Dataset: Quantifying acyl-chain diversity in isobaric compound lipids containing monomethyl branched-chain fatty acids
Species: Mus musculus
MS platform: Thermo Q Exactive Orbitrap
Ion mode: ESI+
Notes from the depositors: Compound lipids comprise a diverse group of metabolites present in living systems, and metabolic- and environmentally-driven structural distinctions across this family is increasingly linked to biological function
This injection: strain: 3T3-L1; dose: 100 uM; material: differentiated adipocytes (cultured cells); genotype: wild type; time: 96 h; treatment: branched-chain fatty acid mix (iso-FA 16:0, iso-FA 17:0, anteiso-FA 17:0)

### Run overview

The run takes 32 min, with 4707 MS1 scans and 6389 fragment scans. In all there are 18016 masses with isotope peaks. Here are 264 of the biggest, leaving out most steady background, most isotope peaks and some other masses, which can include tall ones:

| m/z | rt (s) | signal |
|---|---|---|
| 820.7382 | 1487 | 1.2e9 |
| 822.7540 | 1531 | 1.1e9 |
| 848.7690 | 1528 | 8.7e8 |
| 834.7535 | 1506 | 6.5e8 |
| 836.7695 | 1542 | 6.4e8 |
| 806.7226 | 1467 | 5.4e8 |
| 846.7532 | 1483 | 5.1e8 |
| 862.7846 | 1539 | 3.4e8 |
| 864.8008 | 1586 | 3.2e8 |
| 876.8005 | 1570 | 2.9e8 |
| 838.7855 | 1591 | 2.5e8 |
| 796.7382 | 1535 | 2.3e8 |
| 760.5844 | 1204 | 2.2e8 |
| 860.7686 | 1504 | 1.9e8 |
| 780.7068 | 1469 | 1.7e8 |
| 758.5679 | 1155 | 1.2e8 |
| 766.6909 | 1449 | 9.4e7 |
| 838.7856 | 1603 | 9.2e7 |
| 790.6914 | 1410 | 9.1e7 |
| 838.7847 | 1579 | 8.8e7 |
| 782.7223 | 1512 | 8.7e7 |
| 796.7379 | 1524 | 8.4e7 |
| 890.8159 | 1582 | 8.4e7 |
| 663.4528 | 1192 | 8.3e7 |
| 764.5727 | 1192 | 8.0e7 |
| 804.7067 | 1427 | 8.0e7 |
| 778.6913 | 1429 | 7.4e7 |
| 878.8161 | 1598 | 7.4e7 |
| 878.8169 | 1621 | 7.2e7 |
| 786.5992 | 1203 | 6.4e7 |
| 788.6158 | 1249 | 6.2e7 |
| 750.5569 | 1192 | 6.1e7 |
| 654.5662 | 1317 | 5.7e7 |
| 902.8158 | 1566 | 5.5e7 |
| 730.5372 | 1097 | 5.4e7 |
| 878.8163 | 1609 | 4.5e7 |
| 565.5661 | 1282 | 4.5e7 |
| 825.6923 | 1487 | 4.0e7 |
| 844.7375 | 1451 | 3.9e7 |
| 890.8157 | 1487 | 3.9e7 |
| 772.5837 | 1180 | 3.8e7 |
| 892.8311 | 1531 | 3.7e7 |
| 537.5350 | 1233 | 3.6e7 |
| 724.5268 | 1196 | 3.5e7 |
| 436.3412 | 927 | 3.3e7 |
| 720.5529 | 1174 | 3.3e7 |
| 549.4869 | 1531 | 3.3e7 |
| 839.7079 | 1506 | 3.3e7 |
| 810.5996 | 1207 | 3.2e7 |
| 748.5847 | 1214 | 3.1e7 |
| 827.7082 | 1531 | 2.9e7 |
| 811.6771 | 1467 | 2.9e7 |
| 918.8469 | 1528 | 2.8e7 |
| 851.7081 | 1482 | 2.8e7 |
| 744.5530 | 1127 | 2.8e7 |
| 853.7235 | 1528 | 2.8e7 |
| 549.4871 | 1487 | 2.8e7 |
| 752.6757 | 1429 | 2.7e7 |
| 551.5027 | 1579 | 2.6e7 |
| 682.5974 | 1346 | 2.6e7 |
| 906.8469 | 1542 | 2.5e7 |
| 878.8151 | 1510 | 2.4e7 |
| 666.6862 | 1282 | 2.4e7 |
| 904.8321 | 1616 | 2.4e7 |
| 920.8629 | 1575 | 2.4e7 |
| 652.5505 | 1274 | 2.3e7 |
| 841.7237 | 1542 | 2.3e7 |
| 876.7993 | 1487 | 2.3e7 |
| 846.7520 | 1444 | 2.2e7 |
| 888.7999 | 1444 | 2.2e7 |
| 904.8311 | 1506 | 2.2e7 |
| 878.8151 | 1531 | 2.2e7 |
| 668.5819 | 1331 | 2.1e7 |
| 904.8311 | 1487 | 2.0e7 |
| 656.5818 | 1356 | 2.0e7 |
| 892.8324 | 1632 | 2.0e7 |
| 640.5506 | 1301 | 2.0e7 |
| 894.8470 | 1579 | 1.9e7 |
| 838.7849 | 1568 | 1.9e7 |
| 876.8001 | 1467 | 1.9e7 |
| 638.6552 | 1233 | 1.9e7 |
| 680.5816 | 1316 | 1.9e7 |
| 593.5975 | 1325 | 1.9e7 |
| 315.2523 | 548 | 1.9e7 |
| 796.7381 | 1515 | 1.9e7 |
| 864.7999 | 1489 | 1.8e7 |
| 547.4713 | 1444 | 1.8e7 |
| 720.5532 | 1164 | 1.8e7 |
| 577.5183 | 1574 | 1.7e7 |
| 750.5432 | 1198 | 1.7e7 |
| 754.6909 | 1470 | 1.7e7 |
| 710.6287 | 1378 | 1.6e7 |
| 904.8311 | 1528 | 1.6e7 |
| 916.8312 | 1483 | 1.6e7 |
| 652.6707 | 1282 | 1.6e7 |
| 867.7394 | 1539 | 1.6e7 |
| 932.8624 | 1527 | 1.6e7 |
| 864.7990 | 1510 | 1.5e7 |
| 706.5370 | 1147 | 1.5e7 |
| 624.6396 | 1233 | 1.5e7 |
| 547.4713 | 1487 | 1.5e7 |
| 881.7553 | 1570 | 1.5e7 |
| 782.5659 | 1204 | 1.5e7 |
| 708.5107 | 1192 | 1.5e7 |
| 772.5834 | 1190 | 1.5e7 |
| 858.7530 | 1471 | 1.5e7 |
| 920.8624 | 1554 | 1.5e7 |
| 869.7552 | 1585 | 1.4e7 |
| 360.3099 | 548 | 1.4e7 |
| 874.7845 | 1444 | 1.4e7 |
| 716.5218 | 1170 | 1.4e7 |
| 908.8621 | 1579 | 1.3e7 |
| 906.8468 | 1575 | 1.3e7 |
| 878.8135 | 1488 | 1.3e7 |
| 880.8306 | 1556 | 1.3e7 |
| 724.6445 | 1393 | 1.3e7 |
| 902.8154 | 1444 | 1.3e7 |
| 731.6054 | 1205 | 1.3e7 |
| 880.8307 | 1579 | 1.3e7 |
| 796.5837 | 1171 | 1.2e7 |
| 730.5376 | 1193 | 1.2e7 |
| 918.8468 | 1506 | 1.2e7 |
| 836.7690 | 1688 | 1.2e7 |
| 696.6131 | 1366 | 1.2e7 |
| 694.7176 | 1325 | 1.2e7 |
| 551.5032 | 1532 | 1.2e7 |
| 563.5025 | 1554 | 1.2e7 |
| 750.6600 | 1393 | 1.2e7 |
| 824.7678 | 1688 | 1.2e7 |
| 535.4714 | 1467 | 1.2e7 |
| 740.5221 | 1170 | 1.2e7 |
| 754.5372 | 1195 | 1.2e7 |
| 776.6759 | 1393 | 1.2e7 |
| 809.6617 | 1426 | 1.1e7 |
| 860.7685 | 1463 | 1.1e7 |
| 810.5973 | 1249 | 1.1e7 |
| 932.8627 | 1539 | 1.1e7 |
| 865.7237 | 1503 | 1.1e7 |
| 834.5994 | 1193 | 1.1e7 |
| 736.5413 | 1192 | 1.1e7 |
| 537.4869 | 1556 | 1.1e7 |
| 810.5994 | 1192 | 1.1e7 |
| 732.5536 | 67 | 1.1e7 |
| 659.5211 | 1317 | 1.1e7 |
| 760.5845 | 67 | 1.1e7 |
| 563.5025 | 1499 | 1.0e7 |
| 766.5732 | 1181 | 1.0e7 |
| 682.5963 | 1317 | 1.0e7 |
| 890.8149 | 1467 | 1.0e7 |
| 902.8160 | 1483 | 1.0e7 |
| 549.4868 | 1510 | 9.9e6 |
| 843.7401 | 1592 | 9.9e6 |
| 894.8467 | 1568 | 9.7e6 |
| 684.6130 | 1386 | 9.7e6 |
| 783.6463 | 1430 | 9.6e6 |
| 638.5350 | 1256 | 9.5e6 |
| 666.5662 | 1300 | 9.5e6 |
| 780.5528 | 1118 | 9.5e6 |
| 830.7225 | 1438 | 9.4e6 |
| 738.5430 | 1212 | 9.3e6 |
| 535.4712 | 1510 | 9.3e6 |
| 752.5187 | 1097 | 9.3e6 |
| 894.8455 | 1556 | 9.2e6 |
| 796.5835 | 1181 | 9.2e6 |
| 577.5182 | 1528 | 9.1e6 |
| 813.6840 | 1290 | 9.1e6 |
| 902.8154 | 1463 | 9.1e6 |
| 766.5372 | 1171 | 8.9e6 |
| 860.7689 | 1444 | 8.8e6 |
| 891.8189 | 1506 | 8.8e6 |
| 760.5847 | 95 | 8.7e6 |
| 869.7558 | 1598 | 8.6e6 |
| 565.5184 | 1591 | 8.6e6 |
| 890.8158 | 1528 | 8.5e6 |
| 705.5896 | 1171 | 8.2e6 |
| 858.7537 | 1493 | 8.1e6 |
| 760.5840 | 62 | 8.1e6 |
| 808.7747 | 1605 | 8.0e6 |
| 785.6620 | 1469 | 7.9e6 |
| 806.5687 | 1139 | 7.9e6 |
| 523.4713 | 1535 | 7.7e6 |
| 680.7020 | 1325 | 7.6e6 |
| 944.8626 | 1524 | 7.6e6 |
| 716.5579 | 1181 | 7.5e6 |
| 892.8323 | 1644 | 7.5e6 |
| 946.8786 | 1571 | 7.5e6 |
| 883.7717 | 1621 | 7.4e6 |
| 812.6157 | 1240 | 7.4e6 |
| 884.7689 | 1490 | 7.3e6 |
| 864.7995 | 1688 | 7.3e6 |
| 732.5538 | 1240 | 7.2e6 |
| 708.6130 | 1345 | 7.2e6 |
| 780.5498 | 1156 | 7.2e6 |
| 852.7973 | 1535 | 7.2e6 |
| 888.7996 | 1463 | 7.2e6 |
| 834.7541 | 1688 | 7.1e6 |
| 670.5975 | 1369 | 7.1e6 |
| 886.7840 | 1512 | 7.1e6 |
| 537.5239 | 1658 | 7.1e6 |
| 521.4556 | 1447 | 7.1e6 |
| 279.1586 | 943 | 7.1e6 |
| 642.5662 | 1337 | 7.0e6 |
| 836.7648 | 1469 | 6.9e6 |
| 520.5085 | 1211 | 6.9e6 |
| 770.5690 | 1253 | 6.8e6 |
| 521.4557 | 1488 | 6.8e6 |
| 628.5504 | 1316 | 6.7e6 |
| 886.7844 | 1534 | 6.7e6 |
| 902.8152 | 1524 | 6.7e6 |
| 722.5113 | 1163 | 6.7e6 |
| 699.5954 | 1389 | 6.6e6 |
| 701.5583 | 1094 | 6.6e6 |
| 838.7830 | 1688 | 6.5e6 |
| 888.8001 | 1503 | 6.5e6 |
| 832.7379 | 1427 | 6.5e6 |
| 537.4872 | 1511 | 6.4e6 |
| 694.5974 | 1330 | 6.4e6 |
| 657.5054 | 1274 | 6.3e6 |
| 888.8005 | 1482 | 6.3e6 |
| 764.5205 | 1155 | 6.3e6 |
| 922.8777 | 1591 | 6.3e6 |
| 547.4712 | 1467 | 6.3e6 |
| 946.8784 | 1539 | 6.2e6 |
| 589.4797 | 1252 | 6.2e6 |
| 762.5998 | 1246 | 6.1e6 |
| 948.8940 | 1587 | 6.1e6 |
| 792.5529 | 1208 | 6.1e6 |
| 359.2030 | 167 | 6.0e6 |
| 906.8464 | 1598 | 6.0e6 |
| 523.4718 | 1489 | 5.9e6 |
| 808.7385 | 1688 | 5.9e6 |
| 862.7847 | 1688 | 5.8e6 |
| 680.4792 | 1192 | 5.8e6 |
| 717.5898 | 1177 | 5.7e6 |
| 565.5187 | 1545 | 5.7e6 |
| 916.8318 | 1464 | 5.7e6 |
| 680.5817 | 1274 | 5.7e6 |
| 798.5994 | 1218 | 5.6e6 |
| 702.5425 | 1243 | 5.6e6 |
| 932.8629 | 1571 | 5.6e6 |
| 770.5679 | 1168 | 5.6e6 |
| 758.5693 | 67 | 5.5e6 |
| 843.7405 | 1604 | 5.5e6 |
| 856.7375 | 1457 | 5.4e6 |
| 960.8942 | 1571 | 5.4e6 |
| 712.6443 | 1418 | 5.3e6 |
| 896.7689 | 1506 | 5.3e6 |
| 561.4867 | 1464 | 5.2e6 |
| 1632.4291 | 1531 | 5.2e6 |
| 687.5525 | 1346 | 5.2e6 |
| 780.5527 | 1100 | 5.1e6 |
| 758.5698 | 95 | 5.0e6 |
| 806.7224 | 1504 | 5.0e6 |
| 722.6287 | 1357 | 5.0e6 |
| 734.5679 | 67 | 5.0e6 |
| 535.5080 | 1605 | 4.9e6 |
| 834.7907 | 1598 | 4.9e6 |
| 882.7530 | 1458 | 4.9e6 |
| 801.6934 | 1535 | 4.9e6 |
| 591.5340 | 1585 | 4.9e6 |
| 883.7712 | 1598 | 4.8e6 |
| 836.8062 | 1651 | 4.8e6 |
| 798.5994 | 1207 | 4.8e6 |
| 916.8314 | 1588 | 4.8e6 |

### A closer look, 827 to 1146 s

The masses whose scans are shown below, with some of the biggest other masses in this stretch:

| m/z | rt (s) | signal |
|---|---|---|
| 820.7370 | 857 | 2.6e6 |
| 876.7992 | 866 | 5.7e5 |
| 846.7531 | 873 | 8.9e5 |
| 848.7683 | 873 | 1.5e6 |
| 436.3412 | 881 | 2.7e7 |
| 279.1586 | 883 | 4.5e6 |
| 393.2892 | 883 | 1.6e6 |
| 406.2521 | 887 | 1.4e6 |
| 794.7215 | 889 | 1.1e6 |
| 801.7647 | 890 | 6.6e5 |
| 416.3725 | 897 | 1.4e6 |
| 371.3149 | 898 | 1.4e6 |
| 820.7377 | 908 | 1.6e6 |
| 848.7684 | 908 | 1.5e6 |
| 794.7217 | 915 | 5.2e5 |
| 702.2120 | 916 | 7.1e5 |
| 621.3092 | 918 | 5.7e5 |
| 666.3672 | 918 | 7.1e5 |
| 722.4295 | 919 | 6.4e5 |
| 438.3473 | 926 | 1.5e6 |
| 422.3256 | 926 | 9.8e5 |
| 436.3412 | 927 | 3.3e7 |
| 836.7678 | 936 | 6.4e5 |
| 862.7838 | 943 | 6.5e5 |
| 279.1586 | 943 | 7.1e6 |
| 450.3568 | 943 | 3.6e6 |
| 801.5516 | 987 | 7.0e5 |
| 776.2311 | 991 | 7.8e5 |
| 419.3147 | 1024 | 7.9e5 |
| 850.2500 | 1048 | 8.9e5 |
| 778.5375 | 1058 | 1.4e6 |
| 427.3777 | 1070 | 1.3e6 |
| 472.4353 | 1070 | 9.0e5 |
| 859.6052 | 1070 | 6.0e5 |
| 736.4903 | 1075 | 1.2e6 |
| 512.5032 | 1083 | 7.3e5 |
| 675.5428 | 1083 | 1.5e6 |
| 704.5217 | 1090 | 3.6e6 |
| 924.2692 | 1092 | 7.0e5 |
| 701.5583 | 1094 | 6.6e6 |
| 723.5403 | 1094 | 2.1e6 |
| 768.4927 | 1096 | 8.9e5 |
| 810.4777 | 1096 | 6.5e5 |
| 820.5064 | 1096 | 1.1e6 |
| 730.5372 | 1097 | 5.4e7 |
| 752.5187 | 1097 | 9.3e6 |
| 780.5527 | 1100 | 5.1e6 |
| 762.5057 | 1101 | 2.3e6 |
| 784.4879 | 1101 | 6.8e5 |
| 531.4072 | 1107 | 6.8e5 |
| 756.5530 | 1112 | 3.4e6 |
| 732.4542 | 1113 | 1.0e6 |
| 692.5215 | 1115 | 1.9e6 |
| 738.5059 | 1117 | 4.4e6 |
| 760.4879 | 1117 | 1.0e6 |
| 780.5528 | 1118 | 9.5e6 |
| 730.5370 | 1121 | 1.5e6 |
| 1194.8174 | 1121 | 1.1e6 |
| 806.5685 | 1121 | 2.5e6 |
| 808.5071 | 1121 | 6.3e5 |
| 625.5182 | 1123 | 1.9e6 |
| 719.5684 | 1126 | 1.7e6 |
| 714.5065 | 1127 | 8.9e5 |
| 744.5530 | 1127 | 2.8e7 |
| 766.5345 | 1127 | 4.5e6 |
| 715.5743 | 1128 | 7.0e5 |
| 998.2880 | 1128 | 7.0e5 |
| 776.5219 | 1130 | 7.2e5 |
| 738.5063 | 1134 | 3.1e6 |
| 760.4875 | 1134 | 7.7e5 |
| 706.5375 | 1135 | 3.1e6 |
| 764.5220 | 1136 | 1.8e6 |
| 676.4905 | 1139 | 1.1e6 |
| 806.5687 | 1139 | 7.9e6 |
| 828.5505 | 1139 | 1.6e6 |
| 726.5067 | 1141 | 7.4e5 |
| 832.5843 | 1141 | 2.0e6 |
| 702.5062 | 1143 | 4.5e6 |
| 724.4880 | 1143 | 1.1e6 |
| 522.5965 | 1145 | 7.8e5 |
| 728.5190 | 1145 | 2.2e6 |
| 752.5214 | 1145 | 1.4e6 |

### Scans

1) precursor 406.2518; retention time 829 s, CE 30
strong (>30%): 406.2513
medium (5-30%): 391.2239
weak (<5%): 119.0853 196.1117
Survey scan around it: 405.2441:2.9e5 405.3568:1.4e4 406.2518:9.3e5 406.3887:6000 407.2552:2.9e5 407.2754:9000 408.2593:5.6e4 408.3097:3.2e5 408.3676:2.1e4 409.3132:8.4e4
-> Best ion formula, uncertain: C30H32N+.

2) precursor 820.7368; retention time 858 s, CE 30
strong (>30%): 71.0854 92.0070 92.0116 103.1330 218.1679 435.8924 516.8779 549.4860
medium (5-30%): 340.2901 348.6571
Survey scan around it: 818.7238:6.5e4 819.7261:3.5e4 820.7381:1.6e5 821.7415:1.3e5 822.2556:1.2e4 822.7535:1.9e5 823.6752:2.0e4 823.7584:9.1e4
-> Best ion formula, uncertain: C51H98NO6+.

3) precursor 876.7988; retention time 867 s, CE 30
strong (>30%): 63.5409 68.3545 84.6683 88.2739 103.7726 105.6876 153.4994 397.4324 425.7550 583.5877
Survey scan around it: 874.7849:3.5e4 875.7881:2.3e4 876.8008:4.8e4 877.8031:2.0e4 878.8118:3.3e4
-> Best ion formula, uncertain: C55H106NO6+. This scan alone may not settle the call. Much of the strong signal is not assigned to this ion.

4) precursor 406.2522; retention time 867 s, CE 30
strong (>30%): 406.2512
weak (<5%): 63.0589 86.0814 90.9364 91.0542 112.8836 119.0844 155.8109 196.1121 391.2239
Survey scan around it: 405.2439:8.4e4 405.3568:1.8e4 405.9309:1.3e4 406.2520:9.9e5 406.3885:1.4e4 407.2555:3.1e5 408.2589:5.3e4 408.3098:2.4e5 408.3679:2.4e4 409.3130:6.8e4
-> Likely diAMS, CC(C)(c1ccccc1)c1ccc(Nc2ccc(C(C)(C)c3ccccc3)cc2)cc1 (C30H31N, [M+H]+).

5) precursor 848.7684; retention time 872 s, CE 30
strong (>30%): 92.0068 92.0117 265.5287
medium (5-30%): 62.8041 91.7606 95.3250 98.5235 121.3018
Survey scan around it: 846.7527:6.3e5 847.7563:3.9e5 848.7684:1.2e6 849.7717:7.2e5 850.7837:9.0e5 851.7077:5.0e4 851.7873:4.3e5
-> Best ion formula, uncertain: C53H102NO6+. This scan alone may not settle the call. Much of the strong signal is not assigned to this ion.

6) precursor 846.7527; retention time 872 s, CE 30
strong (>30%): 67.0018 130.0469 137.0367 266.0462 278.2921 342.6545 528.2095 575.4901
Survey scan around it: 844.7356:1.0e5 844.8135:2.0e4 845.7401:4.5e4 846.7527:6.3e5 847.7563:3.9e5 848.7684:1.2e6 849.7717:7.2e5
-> Best ion formula, uncertain: C53H100NO6+.

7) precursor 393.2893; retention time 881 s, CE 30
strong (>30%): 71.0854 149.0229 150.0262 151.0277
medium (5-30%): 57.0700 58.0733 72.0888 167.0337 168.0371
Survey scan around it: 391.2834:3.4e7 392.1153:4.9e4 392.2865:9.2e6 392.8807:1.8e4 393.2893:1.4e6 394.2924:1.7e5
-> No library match. Formula: undetermined. Small ions: 71.0854 C5H11+, 57.0700 C4H9+.

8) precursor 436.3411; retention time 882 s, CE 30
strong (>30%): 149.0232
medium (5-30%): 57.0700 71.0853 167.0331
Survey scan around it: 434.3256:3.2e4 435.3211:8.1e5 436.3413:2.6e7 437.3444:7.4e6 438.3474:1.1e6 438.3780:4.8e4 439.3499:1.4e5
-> C26H46NO4+; most likely C26H42O4 as [M+NH4]+. No structure assigned. Class: Benzene and substituted derivatives.
Possible structures for C26H42O4 [M+NH4]+ (probability): 0.11 Dinonyl phthalate, CCCCCCCCCOC(=O)c1ccccc1C(=O)OCCCCCCCCC; 0.05 Octyl decyl phthalate, CCCCCCCCCCOC(=O)c1ccccc1C(=O)OCCCCCCCC; 0.04 1-O-heptyl 2-O-undecyl benzene-1,2-dicarboxylate, CCCCCCCCCCCOC(=O)c1ccccc1C(=O)OCCCCCCC; 0.03 bis(2-ethylheptyl) benzene-1,2-dicarboxylate, CCCCCC(CC)COC(=O)c1ccccc1C(=O)OCC(CC)CCCCC; 0.77 not listed
Peak formulas, by exact mass: 57.0700 C4H9+; 71.0853 C5H11+; 149.0232 C8H5O3+; 167.0331 C8H7O4+

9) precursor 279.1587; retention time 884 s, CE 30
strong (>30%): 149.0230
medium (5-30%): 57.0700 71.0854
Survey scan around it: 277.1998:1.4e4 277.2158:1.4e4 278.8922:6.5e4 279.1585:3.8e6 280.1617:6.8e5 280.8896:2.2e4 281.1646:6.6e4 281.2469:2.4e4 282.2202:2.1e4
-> Tentatively MEHP, CCCCC(CC)COC(=O)c1ccccc1C(=O)O (C16H22O4, [M+H]+). Class: Benzene and substituted derivatives.
Possible structures for C16H22O4 [M+H]+ (probability): 0.66 MEHP, CCCCC(CC)COC(=O)c1ccccc1C(=O)O; 0.04 Octyl hydrogen phthalate, CCCCCCCCOC(=O)c1ccccc1C(=O)O; 0.30 not listed
Peak formulas, by exact mass: 57.0700 C4H9+; 71.0854 C5H11+; 149.0230 C8H5O3+

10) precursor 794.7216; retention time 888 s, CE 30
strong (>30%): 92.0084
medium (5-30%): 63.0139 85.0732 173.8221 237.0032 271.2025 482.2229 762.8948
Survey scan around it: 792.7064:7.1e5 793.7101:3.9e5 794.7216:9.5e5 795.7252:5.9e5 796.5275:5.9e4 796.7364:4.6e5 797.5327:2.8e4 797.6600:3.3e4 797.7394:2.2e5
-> Best ion formula, uncertain: C49H96NO6+. This scan alone may not settle the call. Much of the strong signal is not assigned to this ion.

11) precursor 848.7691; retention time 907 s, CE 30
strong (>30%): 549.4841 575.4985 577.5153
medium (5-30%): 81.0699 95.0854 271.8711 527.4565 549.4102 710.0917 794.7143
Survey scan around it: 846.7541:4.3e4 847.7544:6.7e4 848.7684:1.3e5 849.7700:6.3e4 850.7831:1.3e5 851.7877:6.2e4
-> The ion is C53H102NO6+.

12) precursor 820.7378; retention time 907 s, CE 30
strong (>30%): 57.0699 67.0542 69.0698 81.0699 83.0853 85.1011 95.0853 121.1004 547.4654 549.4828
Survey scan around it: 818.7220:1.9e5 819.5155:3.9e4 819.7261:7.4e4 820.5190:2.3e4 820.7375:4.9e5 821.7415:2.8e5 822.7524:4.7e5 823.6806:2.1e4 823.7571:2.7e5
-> The ion is C51H98NO6+. Class: Glycerolipids.
Peak formulas, by exact mass: 57.0699 C4H9+; 67.0542 C5H7+; 69.0698 C5H9+; 81.0699 C6H9+; 83.0853 C6H11+; 85.1011 C6H13+; 95.0853 C7H11+; 121.1004 C9H13+

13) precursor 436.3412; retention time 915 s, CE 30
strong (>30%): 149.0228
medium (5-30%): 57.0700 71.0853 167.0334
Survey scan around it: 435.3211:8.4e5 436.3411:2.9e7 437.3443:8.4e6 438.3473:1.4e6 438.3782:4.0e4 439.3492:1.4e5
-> C26H46NO4+; most likely C26H42O4 as [M+NH4]+. No structure assigned. Class: Benzene and substituted derivatives.
Possible structures for C26H42O4 [M+NH4]+ (probability): 0.11 Dinonyl phthalate, CCCCCCCCCOC(=O)c1ccccc1C(=O)OCCCCCCCCC; 0.05 Octyl decyl phthalate, CCCCCCCCCCOC(=O)c1ccccc1C(=O)OCCCCCCCC; 0.04 1-O-heptyl 2-O-undecyl benzene-1,2-dicarboxylate, CCCCCCCCCCCOC(=O)c1ccccc1C(=O)OCCCCCCC; 0.03 bis(2-ethylheptyl) benzene-1,2-dicarboxylate, CCCCCC(CC)COC(=O)c1ccccc1C(=O)OCC(CC)CCCCC; 0.77 not listed
Peak formulas, by exact mass: 57.0700 C4H9+; 71.0853 C5H11+; 149.0228 C8H5O3+; 167.0334 C8H7O4+

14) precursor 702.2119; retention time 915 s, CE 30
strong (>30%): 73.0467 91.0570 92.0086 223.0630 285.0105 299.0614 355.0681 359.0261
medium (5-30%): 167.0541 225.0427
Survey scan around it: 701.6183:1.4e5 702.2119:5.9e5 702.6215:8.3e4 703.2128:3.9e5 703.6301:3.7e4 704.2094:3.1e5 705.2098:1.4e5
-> Reads as siloxane background ion.

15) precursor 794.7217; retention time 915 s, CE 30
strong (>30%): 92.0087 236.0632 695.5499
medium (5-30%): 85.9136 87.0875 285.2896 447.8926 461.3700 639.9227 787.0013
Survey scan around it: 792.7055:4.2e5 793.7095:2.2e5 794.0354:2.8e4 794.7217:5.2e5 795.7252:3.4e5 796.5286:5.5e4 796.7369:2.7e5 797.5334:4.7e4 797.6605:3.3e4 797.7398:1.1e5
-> The ion is C49H96NO6+. This scan alone may not settle the call. Much of the strong signal is not assigned to this ion.

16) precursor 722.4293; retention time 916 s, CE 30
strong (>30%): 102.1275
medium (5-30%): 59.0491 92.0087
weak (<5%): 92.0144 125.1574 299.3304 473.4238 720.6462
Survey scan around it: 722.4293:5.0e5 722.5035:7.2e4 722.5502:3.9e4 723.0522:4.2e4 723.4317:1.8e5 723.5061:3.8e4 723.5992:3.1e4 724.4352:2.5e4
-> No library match. Formula: undetermined. Small ions: 102.1275 C6H16N+, 59.0491 C3H7O+.

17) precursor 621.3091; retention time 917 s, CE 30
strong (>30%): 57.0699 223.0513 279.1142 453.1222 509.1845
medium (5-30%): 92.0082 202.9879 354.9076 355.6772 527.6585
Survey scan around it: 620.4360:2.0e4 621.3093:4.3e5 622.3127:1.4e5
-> [M+H]+ of C33H50O7P2; a weak lead is CC(C)(C)c1ccc(OP2OCC3(CO2)COP(=O)(Oc2ccc(C(C)(C)C)cc2C(C)(C)C)OC3)c(C(C)(C)C)c1 or something close to it. This scan alone may not settle the call.
Peak formulas, by exact mass: 57.0699 C4H9+; 223.0513 C11H12O3P+; 279.1142 C15H20O3P+; 453.1222 C21H27O7P2+; 509.1845 C25H35O7P2+

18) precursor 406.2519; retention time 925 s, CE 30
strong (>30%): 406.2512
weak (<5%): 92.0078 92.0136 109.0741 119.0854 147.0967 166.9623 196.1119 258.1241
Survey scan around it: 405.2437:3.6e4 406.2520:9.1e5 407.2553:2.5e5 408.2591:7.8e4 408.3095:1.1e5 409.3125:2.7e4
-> The ion is C30H32N+. This scan alone may not settle the call.

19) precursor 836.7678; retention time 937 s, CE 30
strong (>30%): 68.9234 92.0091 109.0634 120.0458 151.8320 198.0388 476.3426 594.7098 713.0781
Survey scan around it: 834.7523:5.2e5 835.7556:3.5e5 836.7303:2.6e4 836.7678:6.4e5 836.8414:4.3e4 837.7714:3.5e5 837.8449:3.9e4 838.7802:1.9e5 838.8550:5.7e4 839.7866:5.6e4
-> Best ion formula, uncertain: C52H102NO6+. This scan alone may not settle the call.

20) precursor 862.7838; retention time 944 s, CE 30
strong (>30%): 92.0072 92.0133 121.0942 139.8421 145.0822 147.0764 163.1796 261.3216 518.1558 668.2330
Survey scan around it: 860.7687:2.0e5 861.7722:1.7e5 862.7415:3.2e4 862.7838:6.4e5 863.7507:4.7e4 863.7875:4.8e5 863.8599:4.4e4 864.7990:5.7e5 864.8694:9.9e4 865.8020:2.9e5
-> Best ion formula, uncertain: C54H104NO6+. This scan alone may not settle the call. Much of the strong signal is not assigned to this ion.

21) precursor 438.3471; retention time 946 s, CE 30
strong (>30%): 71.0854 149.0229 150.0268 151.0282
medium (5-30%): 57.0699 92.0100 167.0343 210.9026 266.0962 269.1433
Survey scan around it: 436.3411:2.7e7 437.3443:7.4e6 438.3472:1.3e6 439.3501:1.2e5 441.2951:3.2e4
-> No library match. Formula: undetermined. Small ions: 71.0854 C5H11+, 57.0699 C4H9+.

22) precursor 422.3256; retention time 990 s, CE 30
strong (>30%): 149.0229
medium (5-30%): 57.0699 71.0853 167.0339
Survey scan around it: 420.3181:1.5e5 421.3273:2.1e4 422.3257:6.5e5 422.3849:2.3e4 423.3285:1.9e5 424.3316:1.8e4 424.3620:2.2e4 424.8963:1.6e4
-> C25H44NO4+; most likely C25H40O4 as [M+NH4]+. No structure assigned. Class: Benzene and substituted derivatives.
Peak formulas, by exact mass: 57.0699 C4H9+; 71.0853 C5H11+; 149.0229 C8H5O3+; 167.0339 C8H7O4+

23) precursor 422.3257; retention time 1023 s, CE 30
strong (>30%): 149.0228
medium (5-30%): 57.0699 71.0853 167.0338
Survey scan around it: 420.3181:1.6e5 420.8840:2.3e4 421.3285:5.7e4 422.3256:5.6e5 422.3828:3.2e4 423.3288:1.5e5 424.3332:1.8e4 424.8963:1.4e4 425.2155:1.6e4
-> C25H44NO4+; most likely C25H40O4 as [M+NH4]+. No structure assigned. Class: Benzene and substituted derivatives.
Peak formulas, by exact mass: 57.0699 C4H9+; 71.0853 C5H11+; 149.0228 C8H5O3+; 167.0338 C8H7O4+

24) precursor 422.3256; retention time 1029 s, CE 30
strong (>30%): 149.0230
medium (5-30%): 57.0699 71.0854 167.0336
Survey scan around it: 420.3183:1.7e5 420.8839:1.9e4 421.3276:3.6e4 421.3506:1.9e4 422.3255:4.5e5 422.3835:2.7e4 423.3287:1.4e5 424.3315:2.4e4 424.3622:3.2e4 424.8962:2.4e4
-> C25H44NO4+; most likely C25H40O4 as [M+NH4]+. No structure assigned. Class: Benzene and substituted derivatives.
Peak formulas, by exact mass: 57.0699 C4H9+; 71.0854 C5H11+; 149.0230 C8H5O3+; 167.0336 C8H7O4+

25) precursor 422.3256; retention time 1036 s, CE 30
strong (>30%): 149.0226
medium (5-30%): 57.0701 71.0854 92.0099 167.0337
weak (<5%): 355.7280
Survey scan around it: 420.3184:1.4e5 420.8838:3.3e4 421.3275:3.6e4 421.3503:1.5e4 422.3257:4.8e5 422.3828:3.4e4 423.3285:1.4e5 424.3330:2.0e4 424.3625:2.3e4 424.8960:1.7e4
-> C25H44NO4+; most likely C25H40O4 as [M+NH4]+. No structure assigned.
Peak formulas, by exact mass: 57.0701 C4H9+; 71.0854 C5H11+; 149.0226 C8H5O3+; 167.0337 C8H7O4+

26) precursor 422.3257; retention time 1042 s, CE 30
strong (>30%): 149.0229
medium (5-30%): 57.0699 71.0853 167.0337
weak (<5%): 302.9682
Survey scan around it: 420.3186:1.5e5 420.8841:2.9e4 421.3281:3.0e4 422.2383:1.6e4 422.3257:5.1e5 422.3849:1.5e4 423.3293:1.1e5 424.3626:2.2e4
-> C25H44NO4+; most likely C25H40O4 as [M+NH4]+. No structure assigned.
Peak formulas, by exact mass: 57.0699 C4H9+; 71.0853 C5H11+; 149.0229 C8H5O3+; 167.0337 C8H7O4+

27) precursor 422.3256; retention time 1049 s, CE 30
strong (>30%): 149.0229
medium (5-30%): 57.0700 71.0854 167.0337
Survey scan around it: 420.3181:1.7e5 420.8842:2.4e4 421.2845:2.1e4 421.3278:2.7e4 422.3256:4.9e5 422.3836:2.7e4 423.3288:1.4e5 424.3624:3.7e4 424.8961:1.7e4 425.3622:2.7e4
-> C25H44NO4+; most likely C25H40O4 as [M+NH4]+. No structure assigned. Class: Benzene and substituted derivatives.
Peak formulas, by exact mass: 57.0700 C4H9+; 71.0854 C5H11+; 149.0229 C8H5O3+; 167.0337 C8H7O4+

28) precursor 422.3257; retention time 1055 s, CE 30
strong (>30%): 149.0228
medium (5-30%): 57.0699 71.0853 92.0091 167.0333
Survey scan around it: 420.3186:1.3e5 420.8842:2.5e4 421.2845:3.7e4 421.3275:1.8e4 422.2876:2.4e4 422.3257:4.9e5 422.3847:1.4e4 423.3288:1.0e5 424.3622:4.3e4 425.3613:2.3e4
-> C25H44NO4+; most likely C25H40O4 as [M+NH4]+. No structure assigned. Class: Benzene and substituted derivatives.
Peak formulas, by exact mass: 57.0699 C4H9+; 71.0853 C5H11+; 149.0228 C8H5O3+; 167.0333 C8H7O4+

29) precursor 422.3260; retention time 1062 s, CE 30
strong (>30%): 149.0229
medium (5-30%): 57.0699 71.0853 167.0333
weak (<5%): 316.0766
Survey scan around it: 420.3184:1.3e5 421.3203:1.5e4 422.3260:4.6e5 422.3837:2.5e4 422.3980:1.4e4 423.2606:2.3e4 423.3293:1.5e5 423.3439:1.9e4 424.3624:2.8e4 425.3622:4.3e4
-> C25H44NO4+; most likely C25H40O4 as [M+NH4]+. No structure assigned. Class: Benzene and substituted derivatives.
Peak formulas, by exact mass: 57.0699 C4H9+; 71.0853 C5H11+; 149.0229 C8H5O3+; 167.0333 C8H7O4+

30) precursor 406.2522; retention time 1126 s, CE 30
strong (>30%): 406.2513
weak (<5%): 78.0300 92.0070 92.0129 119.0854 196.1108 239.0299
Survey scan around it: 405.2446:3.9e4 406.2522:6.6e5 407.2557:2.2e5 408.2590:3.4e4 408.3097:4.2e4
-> Best ion formula, uncertain: C30H32N+. This scan alone may not settle the call.

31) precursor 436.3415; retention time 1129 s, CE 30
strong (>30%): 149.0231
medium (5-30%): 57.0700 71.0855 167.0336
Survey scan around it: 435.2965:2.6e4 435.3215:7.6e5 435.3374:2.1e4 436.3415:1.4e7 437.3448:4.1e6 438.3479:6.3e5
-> C26H46NO4+; most likely C26H42O4 as [M+NH4]+. No structure assigned.
Possible structures for C26H42O4 [M+NH4]+ (probability): 0.11 Dinonyl phthalate, CCCCCCCCCOC(=O)c1ccccc1C(=O)OCCCCCCCCC; 0.05 Octyl decyl phthalate, CCCCCCCCCCOC(=O)c1ccccc1C(=O)OCCCCCCCC; 0.04 1-O-heptyl 2-O-undecyl benzene-1,2-dicarboxylate, CCCCCCCCCCCOC(=O)c1ccccc1C(=O)OCCCCCCC; 0.03 bis(2-ethylheptyl) benzene-1,2-dicarboxylate, CCCCCC(CC)COC(=O)c1ccccc1C(=O)OCC(CC)CCCCC; 0.77 not listed
Peak formulas, by exact mass: 57.0700 C4H9+; 71.0855 C5H11+; 149.0231 C8H5O3+; 167.0336 C8H7O4+

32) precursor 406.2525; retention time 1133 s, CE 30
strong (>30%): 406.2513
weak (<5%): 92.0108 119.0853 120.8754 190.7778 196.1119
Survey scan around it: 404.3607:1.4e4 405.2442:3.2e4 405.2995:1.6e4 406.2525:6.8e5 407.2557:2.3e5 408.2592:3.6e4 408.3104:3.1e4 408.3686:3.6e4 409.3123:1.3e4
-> Best ion formula, uncertain: C30H32N+.

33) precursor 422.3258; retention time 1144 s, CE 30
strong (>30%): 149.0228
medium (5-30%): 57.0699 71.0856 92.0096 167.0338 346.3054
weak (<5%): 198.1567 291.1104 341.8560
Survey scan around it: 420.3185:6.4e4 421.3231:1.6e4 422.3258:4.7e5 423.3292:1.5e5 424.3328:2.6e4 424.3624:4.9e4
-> C25H44NO4+; most likely C25H40O4 as [M+NH4]+. No structure assigned. Class: Benzene and substituted derivatives.
Peak formulas, by exact mass: 57.0699 C4H9+; 71.0856 C5H11+; 149.0228 C8H5O3+; 167.0338 C8H7O4+

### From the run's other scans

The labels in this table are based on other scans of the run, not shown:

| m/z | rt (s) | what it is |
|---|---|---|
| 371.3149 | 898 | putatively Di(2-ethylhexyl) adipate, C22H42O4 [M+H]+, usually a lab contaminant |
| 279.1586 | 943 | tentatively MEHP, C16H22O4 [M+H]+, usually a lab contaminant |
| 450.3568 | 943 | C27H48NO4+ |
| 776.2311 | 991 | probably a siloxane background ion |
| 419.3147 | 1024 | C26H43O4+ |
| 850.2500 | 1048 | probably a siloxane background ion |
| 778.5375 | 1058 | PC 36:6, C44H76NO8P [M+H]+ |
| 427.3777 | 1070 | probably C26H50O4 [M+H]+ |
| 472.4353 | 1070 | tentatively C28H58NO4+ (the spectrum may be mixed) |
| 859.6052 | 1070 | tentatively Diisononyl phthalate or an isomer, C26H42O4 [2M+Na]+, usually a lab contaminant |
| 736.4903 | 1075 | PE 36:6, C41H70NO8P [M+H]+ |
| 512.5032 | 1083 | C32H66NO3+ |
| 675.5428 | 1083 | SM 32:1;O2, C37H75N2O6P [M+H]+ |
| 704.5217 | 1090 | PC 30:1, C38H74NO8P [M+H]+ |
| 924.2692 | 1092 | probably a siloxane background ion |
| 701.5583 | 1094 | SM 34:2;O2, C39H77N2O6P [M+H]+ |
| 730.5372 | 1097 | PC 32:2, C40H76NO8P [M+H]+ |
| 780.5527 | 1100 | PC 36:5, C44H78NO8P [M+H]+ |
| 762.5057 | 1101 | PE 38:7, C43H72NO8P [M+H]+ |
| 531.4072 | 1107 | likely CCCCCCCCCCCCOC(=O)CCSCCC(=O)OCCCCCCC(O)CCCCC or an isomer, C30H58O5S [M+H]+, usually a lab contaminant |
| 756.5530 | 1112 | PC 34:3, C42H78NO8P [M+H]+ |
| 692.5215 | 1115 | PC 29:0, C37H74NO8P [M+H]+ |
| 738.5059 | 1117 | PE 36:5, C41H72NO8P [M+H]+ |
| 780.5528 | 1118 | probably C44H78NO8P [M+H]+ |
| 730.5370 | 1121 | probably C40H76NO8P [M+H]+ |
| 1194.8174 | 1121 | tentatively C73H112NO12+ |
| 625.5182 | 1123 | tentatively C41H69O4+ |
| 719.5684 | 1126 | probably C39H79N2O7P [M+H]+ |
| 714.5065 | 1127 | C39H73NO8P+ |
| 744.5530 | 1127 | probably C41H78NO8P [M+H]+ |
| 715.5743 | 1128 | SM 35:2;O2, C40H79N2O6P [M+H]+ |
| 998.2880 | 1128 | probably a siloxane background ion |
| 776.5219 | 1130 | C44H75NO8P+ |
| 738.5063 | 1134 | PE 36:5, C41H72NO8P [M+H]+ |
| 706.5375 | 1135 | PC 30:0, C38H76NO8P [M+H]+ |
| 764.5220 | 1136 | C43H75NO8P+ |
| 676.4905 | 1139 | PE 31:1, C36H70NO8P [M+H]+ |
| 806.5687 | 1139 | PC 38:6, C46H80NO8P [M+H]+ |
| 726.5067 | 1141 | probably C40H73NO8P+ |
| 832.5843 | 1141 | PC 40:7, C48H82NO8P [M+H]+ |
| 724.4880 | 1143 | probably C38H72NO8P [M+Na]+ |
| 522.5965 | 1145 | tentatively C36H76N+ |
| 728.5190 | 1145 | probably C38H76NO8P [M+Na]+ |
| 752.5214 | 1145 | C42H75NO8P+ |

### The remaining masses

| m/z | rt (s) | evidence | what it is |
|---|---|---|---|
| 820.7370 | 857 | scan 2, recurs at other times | tentatively C51H98NO6+ (perhaps background, or a peak's tail) |
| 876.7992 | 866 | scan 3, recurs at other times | tentatively C55H106NO6+ (the spectrum may be mixed) (perhaps background, or a peak's tail) |
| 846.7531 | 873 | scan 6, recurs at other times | tentatively C53H100NO6+ (perhaps background, or a peak's tail) |
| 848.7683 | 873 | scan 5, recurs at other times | tentatively C53H102NO6+ (the spectrum may be mixed) (perhaps background, or a peak's tail) |
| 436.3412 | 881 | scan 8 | probably C26H42O4 [M+NH4]+ |
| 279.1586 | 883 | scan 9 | tentatively MEHP, C16H22O4 [M+H]+, usually a lab contaminant |
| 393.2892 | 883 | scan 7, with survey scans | probably an isotope peak of 391.2834 |
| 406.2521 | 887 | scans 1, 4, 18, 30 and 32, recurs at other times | likely diAMS, C30H31N [M+H]+, usually a lab contaminant (perhaps background, or a peak's tail) |
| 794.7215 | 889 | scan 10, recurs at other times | tentatively C49H96NO6+ (the spectrum may be mixed) (perhaps background, or a peak's tail) |
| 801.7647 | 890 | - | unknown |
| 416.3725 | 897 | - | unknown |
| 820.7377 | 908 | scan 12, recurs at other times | C51H98NO6+ (perhaps background, or a peak's tail) |
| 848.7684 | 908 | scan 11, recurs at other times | probably C53H102NO6+ (perhaps background, or a peak's tail) |
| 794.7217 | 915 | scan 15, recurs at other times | probably C49H96NO6+ (the spectrum may be mixed) (perhaps background, or a peak's tail) |
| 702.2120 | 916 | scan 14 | probably a siloxane background ion |
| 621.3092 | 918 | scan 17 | tentatively CC(C)(C)c1ccc(OP2OCC3(CO2)COP(=O)(Oc2ccc(C(C)(C)C)cc2C(C)(C)C)OC3)c(C(C)(C)C)c1 or an isomer, C33H50O7P2 [M+H]+, usually a lab contaminant |
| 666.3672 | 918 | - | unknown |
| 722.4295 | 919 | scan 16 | unknown |
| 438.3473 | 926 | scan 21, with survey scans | probably an isotope peak of 436.3412 |
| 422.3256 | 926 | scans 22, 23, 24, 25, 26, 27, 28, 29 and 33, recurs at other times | probably C25H40O4 [M+NH4]+ (perhaps background, or a peak's tail) |
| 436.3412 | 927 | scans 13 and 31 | probably C26H42O4 [M+NH4]+ |
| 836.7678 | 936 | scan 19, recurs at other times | tentatively C52H102NO6+ (perhaps background, or a peak's tail) |
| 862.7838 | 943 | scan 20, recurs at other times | tentatively C54H104NO6+ (the spectrum may be mixed) (perhaps background, or a peak's tail) |
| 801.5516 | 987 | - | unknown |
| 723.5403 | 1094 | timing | probably [M+Na]+ of the molecule that gives 701.5583 (SM 34:2;O2) |
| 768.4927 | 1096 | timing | probably [M+K]+ of the molecule that gives 730.5372 (PC 32:2) |
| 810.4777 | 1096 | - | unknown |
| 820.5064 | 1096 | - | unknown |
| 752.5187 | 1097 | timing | probably [M+Na]+ of the molecule that gives 730.5372 (PC 32:2) |
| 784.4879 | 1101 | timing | probably [M+Na]+ of the molecule that gives 762.5057 (PE 38:7) |
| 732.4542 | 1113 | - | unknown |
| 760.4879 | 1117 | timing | probably [M+Na]+ of the molecule that gives 738.5059 (PE 36:5) |
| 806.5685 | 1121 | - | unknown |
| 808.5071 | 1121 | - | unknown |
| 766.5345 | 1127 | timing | probably [M+Na]+ of the molecule that gives 744.5530 (C41H78NO8P) |
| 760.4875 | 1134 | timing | probably [M+Na]+ of the molecule that gives 738.5063 (PE 36:5) |
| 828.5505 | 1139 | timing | probably [M+Na]+ of the molecule that gives 806.5687 (PC 38:6) |
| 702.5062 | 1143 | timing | probably [M+H]+ of the molecule that gives 724.4880 (C38H72NO8P) |

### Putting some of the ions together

- At 1094 s, 2 masses probably come from one molecule, SM 34:2;O2 (C39H77N2O6P): 701.5583 [M+H]+ and 723.5403 [M+Na]+.
- At 1097 s, 3 masses probably come from one molecule, PC 32:2 (C40H76NO8P): 730.5372 [M+H]+, 752.5187 [M+Na]+ and 768.4927 [M+K]+.
- At 1101 s, 2 masses probably come from one molecule, PE 38:7 (C43H72NO8P): 762.5057 [M+H]+ and 784.4879 [M+Na]+.
- At 1117 s, 2 masses probably come from one molecule, PE 36:5 (C41H72NO8P): 738.5059 [M+H]+ and 760.4879 [M+Na]+.
- At 1127 s, 2 masses probably come from one molecule, C41H78NO8P: 744.5530 [M+H]+ and 766.5345 [M+Na]+.
- At 1134 s, 2 masses probably come from one molecule, PE 36:5 (C41H72NO8P): 738.5063 [M+H]+ and 760.4875 [M+Na]+.
- At 1139 s, 2 masses probably come from one molecule, PC 38:6 (C46H80NO8P): 806.5687 [M+H]+ and 828.5505 [M+Na]+.
- At 1143 s, 2 masses probably come from one molecule, C38H72NO8P: 724.4880 [M+Na]+ and 702.5062 [M+H]+.